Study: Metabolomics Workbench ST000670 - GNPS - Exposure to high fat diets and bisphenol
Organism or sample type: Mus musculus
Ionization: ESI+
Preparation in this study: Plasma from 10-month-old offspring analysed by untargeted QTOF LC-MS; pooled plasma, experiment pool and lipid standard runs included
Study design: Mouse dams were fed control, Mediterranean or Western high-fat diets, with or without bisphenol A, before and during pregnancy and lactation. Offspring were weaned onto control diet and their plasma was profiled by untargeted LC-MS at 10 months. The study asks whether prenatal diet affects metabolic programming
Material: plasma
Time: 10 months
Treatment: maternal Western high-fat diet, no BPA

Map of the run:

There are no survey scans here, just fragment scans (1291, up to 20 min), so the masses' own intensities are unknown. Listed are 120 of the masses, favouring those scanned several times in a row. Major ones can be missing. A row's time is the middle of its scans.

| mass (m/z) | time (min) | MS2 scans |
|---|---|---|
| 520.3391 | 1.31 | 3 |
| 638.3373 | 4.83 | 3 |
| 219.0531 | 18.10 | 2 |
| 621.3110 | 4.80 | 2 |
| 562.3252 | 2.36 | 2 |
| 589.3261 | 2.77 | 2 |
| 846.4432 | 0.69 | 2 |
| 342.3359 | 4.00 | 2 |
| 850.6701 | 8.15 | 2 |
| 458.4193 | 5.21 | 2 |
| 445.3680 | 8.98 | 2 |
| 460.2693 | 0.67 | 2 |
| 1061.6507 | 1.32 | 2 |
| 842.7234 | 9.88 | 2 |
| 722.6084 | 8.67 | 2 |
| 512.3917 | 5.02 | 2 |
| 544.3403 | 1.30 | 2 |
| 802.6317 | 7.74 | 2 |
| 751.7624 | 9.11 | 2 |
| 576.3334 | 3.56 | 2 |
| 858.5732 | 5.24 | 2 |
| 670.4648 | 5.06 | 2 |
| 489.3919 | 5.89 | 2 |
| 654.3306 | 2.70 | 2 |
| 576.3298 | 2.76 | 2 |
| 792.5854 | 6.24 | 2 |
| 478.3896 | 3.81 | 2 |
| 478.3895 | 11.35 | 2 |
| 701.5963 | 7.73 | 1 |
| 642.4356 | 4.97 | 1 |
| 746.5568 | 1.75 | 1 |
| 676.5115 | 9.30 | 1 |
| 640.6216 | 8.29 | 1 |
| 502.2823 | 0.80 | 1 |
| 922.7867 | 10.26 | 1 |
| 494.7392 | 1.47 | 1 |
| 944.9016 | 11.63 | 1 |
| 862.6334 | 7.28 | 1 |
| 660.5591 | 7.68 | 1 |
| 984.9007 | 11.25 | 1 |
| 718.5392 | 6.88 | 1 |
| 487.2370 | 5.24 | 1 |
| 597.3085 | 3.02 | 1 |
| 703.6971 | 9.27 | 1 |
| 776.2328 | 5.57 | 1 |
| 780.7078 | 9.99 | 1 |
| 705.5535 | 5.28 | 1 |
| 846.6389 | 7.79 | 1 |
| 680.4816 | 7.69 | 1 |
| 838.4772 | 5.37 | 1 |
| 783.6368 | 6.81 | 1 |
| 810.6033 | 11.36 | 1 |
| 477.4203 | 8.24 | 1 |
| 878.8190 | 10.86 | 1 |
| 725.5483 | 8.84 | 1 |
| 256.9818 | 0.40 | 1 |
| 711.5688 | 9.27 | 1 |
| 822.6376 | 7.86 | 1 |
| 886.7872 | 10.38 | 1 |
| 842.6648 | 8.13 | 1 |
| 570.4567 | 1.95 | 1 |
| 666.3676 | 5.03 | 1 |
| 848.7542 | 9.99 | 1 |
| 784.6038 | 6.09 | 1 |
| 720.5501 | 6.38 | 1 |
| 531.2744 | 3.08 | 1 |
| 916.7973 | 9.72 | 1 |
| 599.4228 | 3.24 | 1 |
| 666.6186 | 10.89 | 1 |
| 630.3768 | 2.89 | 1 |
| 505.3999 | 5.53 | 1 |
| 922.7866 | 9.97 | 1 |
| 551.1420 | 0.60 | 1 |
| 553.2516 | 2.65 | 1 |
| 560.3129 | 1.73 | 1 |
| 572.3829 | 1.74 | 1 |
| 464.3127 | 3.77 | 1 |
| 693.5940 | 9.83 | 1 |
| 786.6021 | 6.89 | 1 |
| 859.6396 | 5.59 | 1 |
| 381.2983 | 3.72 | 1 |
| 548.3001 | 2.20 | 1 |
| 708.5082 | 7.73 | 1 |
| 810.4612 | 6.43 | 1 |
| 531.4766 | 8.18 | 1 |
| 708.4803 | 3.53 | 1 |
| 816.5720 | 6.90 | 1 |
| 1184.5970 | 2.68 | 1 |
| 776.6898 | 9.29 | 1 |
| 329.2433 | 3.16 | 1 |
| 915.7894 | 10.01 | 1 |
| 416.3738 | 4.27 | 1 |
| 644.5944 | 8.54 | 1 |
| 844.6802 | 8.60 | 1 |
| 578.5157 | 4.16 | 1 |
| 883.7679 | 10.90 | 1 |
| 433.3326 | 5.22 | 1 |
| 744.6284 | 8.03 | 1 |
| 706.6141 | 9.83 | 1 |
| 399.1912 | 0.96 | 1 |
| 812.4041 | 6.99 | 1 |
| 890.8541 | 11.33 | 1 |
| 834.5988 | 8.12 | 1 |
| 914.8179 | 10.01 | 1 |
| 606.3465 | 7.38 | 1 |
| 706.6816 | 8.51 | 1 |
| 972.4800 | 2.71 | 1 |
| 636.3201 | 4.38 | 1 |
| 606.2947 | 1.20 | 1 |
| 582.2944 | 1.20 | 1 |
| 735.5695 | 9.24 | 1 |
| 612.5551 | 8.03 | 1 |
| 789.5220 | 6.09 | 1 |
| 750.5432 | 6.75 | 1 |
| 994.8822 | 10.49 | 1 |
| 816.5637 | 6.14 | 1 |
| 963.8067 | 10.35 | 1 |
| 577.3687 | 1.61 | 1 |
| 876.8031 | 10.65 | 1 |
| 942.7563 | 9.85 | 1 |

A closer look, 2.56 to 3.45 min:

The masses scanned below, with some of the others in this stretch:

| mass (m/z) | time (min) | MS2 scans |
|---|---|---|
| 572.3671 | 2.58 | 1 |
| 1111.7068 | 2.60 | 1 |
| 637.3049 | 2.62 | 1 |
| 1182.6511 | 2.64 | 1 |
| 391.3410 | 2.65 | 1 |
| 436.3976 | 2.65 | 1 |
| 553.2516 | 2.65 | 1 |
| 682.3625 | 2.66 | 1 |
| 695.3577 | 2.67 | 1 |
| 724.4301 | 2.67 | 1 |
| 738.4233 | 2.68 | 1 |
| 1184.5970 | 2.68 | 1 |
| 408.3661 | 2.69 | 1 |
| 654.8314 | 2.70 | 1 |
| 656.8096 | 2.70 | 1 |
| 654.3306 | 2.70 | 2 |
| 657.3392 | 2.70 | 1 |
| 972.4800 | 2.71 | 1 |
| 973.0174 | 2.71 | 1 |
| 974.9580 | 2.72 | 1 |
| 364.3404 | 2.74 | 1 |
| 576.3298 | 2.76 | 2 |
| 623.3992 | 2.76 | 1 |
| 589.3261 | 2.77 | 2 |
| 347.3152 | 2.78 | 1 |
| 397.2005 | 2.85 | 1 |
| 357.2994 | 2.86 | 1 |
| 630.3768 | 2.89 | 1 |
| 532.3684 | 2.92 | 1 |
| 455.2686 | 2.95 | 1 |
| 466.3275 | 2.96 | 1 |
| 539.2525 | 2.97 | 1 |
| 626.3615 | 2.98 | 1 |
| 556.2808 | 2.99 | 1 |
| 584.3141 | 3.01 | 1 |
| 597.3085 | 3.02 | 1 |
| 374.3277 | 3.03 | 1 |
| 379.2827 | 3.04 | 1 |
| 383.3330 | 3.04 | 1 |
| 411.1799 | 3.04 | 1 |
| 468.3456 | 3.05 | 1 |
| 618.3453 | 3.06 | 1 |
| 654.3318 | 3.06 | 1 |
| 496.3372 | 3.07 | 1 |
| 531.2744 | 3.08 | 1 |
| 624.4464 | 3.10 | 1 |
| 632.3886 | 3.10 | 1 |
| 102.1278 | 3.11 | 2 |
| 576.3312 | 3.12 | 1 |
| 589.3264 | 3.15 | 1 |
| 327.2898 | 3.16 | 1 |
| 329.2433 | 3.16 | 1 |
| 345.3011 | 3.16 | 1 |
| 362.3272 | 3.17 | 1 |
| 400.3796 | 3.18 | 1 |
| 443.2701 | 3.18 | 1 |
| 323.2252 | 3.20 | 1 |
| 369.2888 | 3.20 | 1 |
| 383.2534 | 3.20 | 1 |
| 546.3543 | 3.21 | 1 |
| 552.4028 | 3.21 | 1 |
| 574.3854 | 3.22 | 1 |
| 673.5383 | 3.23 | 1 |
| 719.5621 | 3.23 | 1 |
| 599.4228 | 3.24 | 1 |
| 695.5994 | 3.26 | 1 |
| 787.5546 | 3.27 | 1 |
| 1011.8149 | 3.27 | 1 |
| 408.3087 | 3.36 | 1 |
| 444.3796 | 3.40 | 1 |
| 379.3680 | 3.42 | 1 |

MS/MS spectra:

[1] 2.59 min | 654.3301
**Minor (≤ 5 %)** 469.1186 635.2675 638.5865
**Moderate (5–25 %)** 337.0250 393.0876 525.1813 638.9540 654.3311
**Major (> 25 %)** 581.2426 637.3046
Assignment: [M+NH4]+ of C33H50O8P2; best candidate, uncertain: CC(C)(C)c1ccc(OP2(=O)OCC3(CO2)COP(=O)(Oc2ccc(C(C)(C)C)cc2C(C)(C)C)OC3)c(C(C)(C)C)c1. Estimated probability 0.63.
Peak formulas, by exact mass: 393.0876 C15H23O8P2+; 469.1186 C21H27O8P2+; 525.1813 C25H35O8P2+; 581.2426 C29H43O8P2+ loss of C4H11N; 637.3046 C33H51O8P2+ loss of NH3; 654.3311 C33H54NO8P2+ (precursor)
Possible structures for C33H50O8P2 [M+NH4]+ (probability): 0.63 CC(C)(C)c1ccc(OP2(=O)OCC3(CO2)COP(=O)(Oc2ccc(C(C)(C)C)cc2C(C)(C)C)OC3)c(C(C)(C)C)c1; 0.37 not listed

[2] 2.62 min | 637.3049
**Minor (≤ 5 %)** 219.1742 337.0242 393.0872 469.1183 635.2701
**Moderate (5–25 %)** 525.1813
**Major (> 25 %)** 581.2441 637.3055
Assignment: Elutes with scan 1, and the two masses fit one molecule, C33H50O8P2, as [M+NH4]+ there and [M+H]+ here. So this ion is probably C33H51O8P2+.
Peak formulas, by exact mass: 393.0872 C15H23O8P2+; 469.1183 C21H27O8P2+; 525.1813 C25H35O8P2+; 581.2441 C29H43O8P2+ loss of C4H8; 637.3055 C33H51O8P2+ (precursor)

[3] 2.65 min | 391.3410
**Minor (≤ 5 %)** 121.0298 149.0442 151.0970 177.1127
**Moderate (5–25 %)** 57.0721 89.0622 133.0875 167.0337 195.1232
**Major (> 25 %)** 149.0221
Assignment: Ion formula C22H47O5+; adduct and structure open. This scan alone may not settle the call.

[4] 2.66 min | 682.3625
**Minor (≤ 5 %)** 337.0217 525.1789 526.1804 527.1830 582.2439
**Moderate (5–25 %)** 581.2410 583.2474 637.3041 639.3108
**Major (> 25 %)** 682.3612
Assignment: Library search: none. Tentative formulas, best first: C35H56NO10S+, score 0.29. Precursor loses C2H7N to 637.3041.

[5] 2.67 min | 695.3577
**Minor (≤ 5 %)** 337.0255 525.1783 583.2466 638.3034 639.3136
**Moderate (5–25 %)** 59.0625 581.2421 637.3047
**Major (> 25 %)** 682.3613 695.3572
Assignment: Tentative composition C35H57N2O8P2+. Another ion of the same compound would help confirm this.

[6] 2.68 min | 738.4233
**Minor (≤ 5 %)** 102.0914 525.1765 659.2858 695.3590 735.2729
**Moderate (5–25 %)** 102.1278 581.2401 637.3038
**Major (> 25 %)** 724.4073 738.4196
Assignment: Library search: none. Tentative formulas, best first: C42H60NO10+, score 0.32. Fragments with one fitting formula: 102.1278 C6H16N+.

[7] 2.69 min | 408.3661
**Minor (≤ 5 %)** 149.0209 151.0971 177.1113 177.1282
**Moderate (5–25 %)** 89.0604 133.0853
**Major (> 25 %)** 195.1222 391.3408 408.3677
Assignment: [M+NH4]+ of C22H46O5; a weak lead is 2-[2-[2-(2-tetradecoxyethoxy)ethoxy]ethoxy]ethanol, CCCCCCCCCCCCCCOCCOCCOCCOCCO or something close to it. Estimated probability 0.51.
Peak formulas, by exact mass: 151.0971 C6H15O4+; 195.1222 C8H19O5+; 391.3408 C22H47O5+ loss of NH3; 408.3677 C22H50NO5+ (precursor)

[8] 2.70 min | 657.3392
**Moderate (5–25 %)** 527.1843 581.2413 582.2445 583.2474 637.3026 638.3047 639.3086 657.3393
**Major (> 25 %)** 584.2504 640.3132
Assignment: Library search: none. Tentative formulas, best first: C32H53N2O10S+, score 0.19; C39H44F3N4O2+, score 0.11. Precursor loses NH3 to 640.3132.

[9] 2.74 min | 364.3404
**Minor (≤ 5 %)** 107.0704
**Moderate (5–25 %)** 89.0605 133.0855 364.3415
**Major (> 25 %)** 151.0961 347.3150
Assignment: [M+NH4]+ of C20H42O4; probably 2-[2-(2-tetradecoxyethoxy)ethoxy]ethanol, CCCCCCCCCCCCCCOCCOCCOCCO or a near isomer. Estimated probability 0.72.
Peak formulas, by exact mass: 151.0961 C6H15O4+; 347.3150 C20H43O4+ loss of NH3; 364.3415 C20H46NO4+ (precursor)

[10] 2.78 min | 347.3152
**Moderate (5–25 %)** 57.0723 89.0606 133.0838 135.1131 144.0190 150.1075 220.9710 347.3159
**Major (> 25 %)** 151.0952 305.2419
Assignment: C20H43O4+; most likely C20H42O4 as [M+H]+. No structure assigned.

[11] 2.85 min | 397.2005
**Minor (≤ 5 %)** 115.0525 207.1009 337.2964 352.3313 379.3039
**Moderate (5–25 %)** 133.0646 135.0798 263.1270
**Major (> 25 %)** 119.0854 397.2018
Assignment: Ion formula C24H29O5+; adduct and structure open. Estimated probability 0.94.
Peak formulas, by exact mass: 119.0854 C9H11+; 133.0646 C9H9O+; 135.0798 C9H11O+; 263.1270 C15H19O4+; 397.2018 C24H29O5+ (precursor)
Possible structures for C24H30O6 [M+H-H2O]+ (probability): 0.21 Dimethyldibenzylidene sorbitol, Cc1ccc(C2OC3COC(c4ccc(C)c(C)c4)OC3C(C(O)CO)O2)cc1C; 0.04 Cc1ccc(C)c(C2OC3COC(c4cc(C)ccc4C)OC3C(C(O)CO)O2)c1; 0.75 not listed

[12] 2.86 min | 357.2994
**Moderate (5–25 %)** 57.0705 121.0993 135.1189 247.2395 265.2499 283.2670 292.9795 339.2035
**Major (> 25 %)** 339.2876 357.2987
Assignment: C21H41O4+; most likely C21H40O4 as [M+H]+. No structure assigned. This scan alone may not settle the call. Estimated probability 0.81.
Peak formulas, by exact mass: 57.0705 C4H9+; 339.2876 C21H39O3+ loss of H2O; 357.2987 C21H41O4+ (precursor)

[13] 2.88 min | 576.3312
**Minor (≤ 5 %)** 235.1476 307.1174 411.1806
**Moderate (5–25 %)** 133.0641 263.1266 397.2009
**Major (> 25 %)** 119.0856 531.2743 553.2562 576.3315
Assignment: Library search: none. Formula: undetermined. Precursor loses C2H7N to 531.2743. Fragments with one fitting formula: 119.0856 C9H11+.

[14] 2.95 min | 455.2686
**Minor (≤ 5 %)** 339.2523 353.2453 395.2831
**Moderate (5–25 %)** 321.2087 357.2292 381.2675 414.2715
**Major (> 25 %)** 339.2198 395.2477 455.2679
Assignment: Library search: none. Tentative formulas, best first: C22H39N4O4S+, score 0.11. Precursor loses C2H4O2 to 395.2477.

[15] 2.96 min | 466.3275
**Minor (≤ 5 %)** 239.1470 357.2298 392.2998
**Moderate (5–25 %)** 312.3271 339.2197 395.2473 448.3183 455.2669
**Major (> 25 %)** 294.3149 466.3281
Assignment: C23H49NO6P+; most likely C23H48NO6P as [M+H]+. No structure assigned. This scan alone may not settle the call. Estimated probability 0.82.
Peak formulas, by exact mass: 294.3149 C20H40N+; 312.3271 C20H42NO+; 448.3183 C23H47NO5P+ loss of H2O; 466.3281 C23H49NO6P+ (precursor)

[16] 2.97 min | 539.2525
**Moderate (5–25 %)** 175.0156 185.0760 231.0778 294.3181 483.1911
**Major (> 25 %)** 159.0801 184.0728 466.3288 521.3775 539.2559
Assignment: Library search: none. Formula: undetermined. Precursor loses C4H8 to 483.1911.

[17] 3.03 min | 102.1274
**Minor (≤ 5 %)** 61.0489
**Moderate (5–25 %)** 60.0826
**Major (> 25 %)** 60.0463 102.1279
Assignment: Tentative composition C6H16N+. Some main peaks are unassigned, so the spectrum may be mixed.

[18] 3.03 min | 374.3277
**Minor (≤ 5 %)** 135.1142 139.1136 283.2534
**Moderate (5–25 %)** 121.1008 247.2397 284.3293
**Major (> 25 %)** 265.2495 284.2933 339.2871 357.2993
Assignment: Ion formula C21H44NO4+; adduct and structure open. Estimated probability 0.96. Class: Glycerolipids.
Peak formulas, by exact mass: 121.1008 C9H13+; 284.2933 C18H38NO+ loss of C3H6O3; 357.2993 C21H41O4+ loss of NH3

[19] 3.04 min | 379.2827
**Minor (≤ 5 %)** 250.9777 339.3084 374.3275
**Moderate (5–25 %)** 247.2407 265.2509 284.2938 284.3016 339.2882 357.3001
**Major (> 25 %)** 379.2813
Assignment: Ion formula C21H40NaO4+; adduct and structure open. Another ion of the same compound would help confirm this.

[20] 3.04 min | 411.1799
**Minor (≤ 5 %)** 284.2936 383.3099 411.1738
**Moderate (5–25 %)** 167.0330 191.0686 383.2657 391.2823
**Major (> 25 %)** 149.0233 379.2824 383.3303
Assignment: C24H27O6+; most likely C24H26O6 as [M+H]+. No structure assigned. Estimated probability 0.71.
Peak formulas, by exact mass: 149.0233 C8H5O3+; 167.0330 C8H7O4+
Possible structures for C24H26O6 [M+H]+ (probability): 0.38 CC(=CCc1c(O)ccc(C(=O)C=Cc2ccc(O)cc2)c1O)CCC1OCCO1; 0.62 not listed

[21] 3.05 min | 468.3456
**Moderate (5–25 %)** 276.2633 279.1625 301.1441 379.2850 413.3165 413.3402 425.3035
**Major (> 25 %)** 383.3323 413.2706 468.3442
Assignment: Ion formula C23H51NO6P+; adduct and structure open. This scan alone may not settle the call.

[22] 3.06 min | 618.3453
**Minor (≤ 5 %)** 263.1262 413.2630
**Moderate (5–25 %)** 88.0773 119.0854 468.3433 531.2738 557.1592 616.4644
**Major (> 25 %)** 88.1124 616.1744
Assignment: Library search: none. Formula: undetermined. Fragments with one fitting formula: 119.0854 C9H11+, 88.1124 C5H14N+.

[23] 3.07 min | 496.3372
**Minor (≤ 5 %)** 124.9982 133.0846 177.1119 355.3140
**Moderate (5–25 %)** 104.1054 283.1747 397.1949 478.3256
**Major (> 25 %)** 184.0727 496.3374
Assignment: Ion formula C24H51NO7P+; adduct and structure open. Estimated probability 0.99.
Peak formulas, by exact mass: 184.0727 C5H15NO4P+; 496.3374 C24H51NO7P+ (precursor)

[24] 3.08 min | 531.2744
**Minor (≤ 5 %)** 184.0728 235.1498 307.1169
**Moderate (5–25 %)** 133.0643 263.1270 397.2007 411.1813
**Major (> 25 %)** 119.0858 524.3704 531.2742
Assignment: Tentative composition C33H39O6+. Another ion of the same compound would help confirm this. Estimated probability 0.80.
Peak formulas, by exact mass: 119.0858 C9H11+; 133.0643 C9H9O+; 263.1270 C15H19O4+; 307.1169 C16H19O6+; 397.2007 C24H29O5+; 411.1813 C24H27O6+; 531.2742 C33H39O6+ (precursor)

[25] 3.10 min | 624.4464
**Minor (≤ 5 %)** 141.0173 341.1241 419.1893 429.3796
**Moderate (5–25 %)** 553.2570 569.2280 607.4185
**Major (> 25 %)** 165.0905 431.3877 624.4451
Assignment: C35H62NO8+; most likely C35H58O8 as [M+NH4]+. No structure assigned. Estimated probability 0.99.
Peak formulas, by exact mass: 165.0905 C10H13O2+; 431.3877 C29H51O2+; 607.4185 C35H59O8+ loss of NH3; 624.4451 C35H62NO8+ (precursor)
Possible structures for C35H58O8 [M+NH4]+ (probability): 0.23 Cc1c(C)c2c(c(C)c1OC1OC(C(=O)O)C(O)C(O)C1O)CCC(C)(CCCC(C)CCCC(C)CCCC(C)C)O2 (in silico); 0.77 not listed

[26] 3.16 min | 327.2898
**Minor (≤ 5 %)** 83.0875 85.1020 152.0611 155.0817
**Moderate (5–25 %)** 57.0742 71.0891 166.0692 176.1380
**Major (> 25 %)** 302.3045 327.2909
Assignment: Tentative composition C20H39O3+. This scan alone may not settle the call.

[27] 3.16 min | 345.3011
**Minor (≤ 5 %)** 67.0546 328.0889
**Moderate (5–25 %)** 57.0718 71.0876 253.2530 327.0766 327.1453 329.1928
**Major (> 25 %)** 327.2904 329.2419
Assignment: Tentatively the lipid MG 17:0 (C20H40O4, [M+H]+). This scan alone may not settle the call. Estimated probability 0.58.
Peak formulas, by exact mass: 253.2530 C17H33O+ loss of C3H8O3; 327.2904 C20H39O3+ loss of H2O

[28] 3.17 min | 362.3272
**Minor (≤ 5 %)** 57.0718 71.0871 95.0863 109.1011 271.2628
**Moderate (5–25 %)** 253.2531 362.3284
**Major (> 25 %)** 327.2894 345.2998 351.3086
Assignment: Appears at about the same time as scan 27, and the two masses fit one molecule, C20H40O4, as [M+H]+ there and [M+NH4]+ here. Likely the lipid MG 17:0 (C20H40O4, [M+NH4]+). Estimated probability 0.82.
Peak formulas, by exact mass: 253.2531 C17H33O+; 271.2628 C17H35O2+ loss of C3H9NO2; 327.2894 C20H39O3+ loss of H2O + NH3; 345.2998 C20H41O4+ loss of NH3; 362.3284 C20H44NO4+ (precursor)

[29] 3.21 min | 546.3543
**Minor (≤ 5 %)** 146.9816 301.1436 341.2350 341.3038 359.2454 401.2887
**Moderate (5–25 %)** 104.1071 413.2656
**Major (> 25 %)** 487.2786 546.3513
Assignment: Likely the lipid LPC 18:0 (C26H54NO7P, [M+Na]+). Estimated probability 0.82.
Peak formulas, by exact mass: 104.1071 C5H14NO+; 146.9816 C2H5NaO4P+; 341.3038 C21H41O3+; 487.2786 C23H45NaO7P+ loss of C3H9N; 546.3513 C26H54NNaO7P+ (precursor)

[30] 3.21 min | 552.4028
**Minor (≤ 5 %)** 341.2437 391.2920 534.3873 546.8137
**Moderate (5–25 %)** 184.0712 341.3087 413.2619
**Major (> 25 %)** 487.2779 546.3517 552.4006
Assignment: Tentative composition C28H59NO7P+. This scan alone may not settle the call. Some main peaks are unassigned, so the spectrum may be mixed.

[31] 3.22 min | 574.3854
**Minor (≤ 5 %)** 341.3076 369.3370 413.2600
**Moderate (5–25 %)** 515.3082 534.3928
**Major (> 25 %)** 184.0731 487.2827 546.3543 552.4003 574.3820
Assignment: Ion formula C28H58NNaO7P+; adduct and structure open.

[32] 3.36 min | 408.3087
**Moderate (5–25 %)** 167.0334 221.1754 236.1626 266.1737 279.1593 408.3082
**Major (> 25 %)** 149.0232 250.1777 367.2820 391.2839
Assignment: Tentative composition C24H42NO4+. This scan alone may not settle the call. Estimated probability 0.82.
Peak formulas, by exact mass: 149.0232 C8H5O3+; 167.0334 C8H7O4+; 221.1754 C11H25O4+; 266.1737 C15H24NO3+; 279.1593 C16H23O4+; 391.2839 C24H39O4+ loss of NH3; 408.3082 C24H42NO4+ (precursor)
Possible structures for C24H38O4 [M+NH4]+ (probability): 0.29 Bis(2-ethylhexyl) terephthalate, CCCCC(CC)COC(=O)c1ccc(C(=O)OCC(CC)CCCC)cc1; 0.07 bis(2-ethylhexyl) benzene-1,3-dicarboxylate, CCCCC(CC)COC(=O)c1cccc(C(=O)OCC(CC)CCCC)c1; 0.04 dioctyl benzene-1,4-dicarboxylate, CCCCCCCCOC(=O)c1ccc(C(=O)OCCCCCCCC)cc1; 0.03 bis(6-methylheptyl) benzene-1,3-dicarboxylate, CC(C)CCCCCOC(=O)c1cccc(C(=O)OCCCCCC(C)C)c1; 0.03 dioctyl benzene-1,3-dicarboxylate, CCCCCCCCOC(=O)c1cccc(C(=O)OCCCCCCCC)c1; 0.54 not listed

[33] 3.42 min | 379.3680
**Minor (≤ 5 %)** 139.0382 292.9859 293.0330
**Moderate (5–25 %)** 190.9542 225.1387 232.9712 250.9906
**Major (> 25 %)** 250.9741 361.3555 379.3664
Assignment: Tentative composition C24H47N2O+. This scan alone may not settle the call.

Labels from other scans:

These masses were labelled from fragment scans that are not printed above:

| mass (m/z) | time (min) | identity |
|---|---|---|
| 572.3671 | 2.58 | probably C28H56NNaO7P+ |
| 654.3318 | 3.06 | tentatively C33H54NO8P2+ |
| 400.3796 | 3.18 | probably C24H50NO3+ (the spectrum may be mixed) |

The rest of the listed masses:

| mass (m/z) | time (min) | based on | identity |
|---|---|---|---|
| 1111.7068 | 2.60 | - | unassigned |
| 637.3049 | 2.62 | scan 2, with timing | probably [M+H]+ of the molecule that gives 654.3306 (C33H50O8P2), usually a lab contaminant |
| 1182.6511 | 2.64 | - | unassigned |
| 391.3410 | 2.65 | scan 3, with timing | probably [M+H]+ of the molecule that gives 408.3661 (C22H46O5), usually a lab contaminant |
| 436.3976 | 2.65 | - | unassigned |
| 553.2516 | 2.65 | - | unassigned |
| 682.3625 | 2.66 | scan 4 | unassigned |
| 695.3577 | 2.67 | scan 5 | tentatively C35H57N2O8P2+ |
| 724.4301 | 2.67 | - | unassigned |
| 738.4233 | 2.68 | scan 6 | unassigned |
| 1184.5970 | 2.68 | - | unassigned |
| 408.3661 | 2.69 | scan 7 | tentatively 2-[2-[2-(2-tetradecoxyethoxy)ethoxy]ethoxy]ethanol or an isomer, C22H46O5 [M+NH4]+, usually a lab contaminant |
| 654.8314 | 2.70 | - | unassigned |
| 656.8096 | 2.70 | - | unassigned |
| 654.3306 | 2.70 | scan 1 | tentatively CC(C)(C)c1ccc(OP2(=O)OCC3(CO2)COP(=O)(Oc2ccc(C(C)(C)C)cc2C(C)(C)C)OC3)c(C(C)(C)C)c1, C33H50O8P2 [M+NH4]+, usually a lab contaminant |
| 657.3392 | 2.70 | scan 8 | unassigned |
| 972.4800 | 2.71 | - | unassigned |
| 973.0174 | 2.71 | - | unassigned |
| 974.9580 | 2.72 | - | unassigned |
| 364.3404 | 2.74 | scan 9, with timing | probably [M+NH4]+ of the molecule that gives 347.3152 (C20H42O4) |
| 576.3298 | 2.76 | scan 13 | unassigned |
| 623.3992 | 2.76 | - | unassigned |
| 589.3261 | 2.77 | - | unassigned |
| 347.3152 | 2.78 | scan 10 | probably C20H42O4 [M+H]+ |
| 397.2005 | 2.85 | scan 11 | C24H29O5+ |
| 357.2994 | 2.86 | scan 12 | probably C21H40O4 [M+H]+ |
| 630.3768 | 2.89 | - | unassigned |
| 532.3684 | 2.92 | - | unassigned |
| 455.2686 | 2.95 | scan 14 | unassigned |
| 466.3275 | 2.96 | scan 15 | probably C23H48NO6P [M+H]+ |
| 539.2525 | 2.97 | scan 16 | unassigned |
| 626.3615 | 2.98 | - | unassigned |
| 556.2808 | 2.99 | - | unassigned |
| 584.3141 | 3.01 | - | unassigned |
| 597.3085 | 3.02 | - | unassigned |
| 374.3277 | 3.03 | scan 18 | C21H44NO4+ |
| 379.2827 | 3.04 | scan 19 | probably C21H40NaO4+ |
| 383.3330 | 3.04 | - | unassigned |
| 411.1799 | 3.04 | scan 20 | probably C24H26O6 [M+H]+ |
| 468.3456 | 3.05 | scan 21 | probably C23H51NO6P+ |
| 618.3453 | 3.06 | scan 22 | unassigned |
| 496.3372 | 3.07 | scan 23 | C24H51NO7P+ |
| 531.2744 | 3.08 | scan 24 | tentatively C33H39O6+ |
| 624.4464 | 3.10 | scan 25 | probably C35H58O8 [M+NH4]+ |
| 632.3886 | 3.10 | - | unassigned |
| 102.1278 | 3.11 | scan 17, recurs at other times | tentatively C6H16N+ (the spectrum may be mixed) (perhaps background, or a peak's tail) |
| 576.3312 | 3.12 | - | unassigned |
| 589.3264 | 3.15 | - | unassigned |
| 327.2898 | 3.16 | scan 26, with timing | probably [M+H-H2O]+ of the molecule that gives 362.3272 (likely MG 17:0) |
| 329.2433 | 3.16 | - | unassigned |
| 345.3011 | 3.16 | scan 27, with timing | probably [M+H]+ of the molecule that gives 362.3272 (likely MG 17:0) |
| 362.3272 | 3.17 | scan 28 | likely MG 17:0, C20H40O4 [M+NH4]+ |
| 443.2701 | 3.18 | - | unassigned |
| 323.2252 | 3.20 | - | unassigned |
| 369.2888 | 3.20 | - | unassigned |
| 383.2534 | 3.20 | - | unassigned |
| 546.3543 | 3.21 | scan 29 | likely LPC 18:0, C26H54NO7P [M+Na]+ |
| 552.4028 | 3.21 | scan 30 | tentatively C28H59NO7P+ (the spectrum may be mixed) |
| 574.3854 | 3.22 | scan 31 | probably C28H58NNaO7P+ |
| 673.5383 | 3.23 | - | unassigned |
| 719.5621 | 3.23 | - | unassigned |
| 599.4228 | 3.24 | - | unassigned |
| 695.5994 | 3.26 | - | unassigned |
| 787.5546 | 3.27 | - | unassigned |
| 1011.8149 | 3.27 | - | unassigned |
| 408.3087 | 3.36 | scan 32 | tentatively C24H42NO4+ |
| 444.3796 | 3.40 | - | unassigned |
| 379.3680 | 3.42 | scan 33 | tentatively C24H47N2O+ |

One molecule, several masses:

- At 2.69 min, 2 masses probably come from one molecule, tentatively 2-[2-[2-(2-tetradecoxyethoxy)ethoxy]ethoxy]ethanol or an isomer (C22H46O5), usually a lab contaminant: 408.3661 [M+NH4]+ and 391.3410 [M+H]+.
- At 2.70 min, 2 masses probably come from one molecule, tentatively CC(C)(C)c1ccc(OP2(=O)OCC3(CO2)COP(=O)(Oc2ccc(C(C)(C)C)cc2C(C)(C)C)OC3)c(C(C)(C)C)c1 (C33H50O8P2), usually a lab contaminant: 654.3306 [M+NH4]+ and 637.3049 [M+H]+.
- At 2.78 min, 2 masses probably come from one molecule, C20H42O4: 347.3152 [M+H]+ and 364.3404 [M+NH4]+.
- At 3.17 min, 3 masses probably come from one molecule, likely MG 17:0 (C20H40O4): 362.3272 [M+NH4]+, 345.3011 [M+H]+ and 327.2898 [M+H-H2O]+.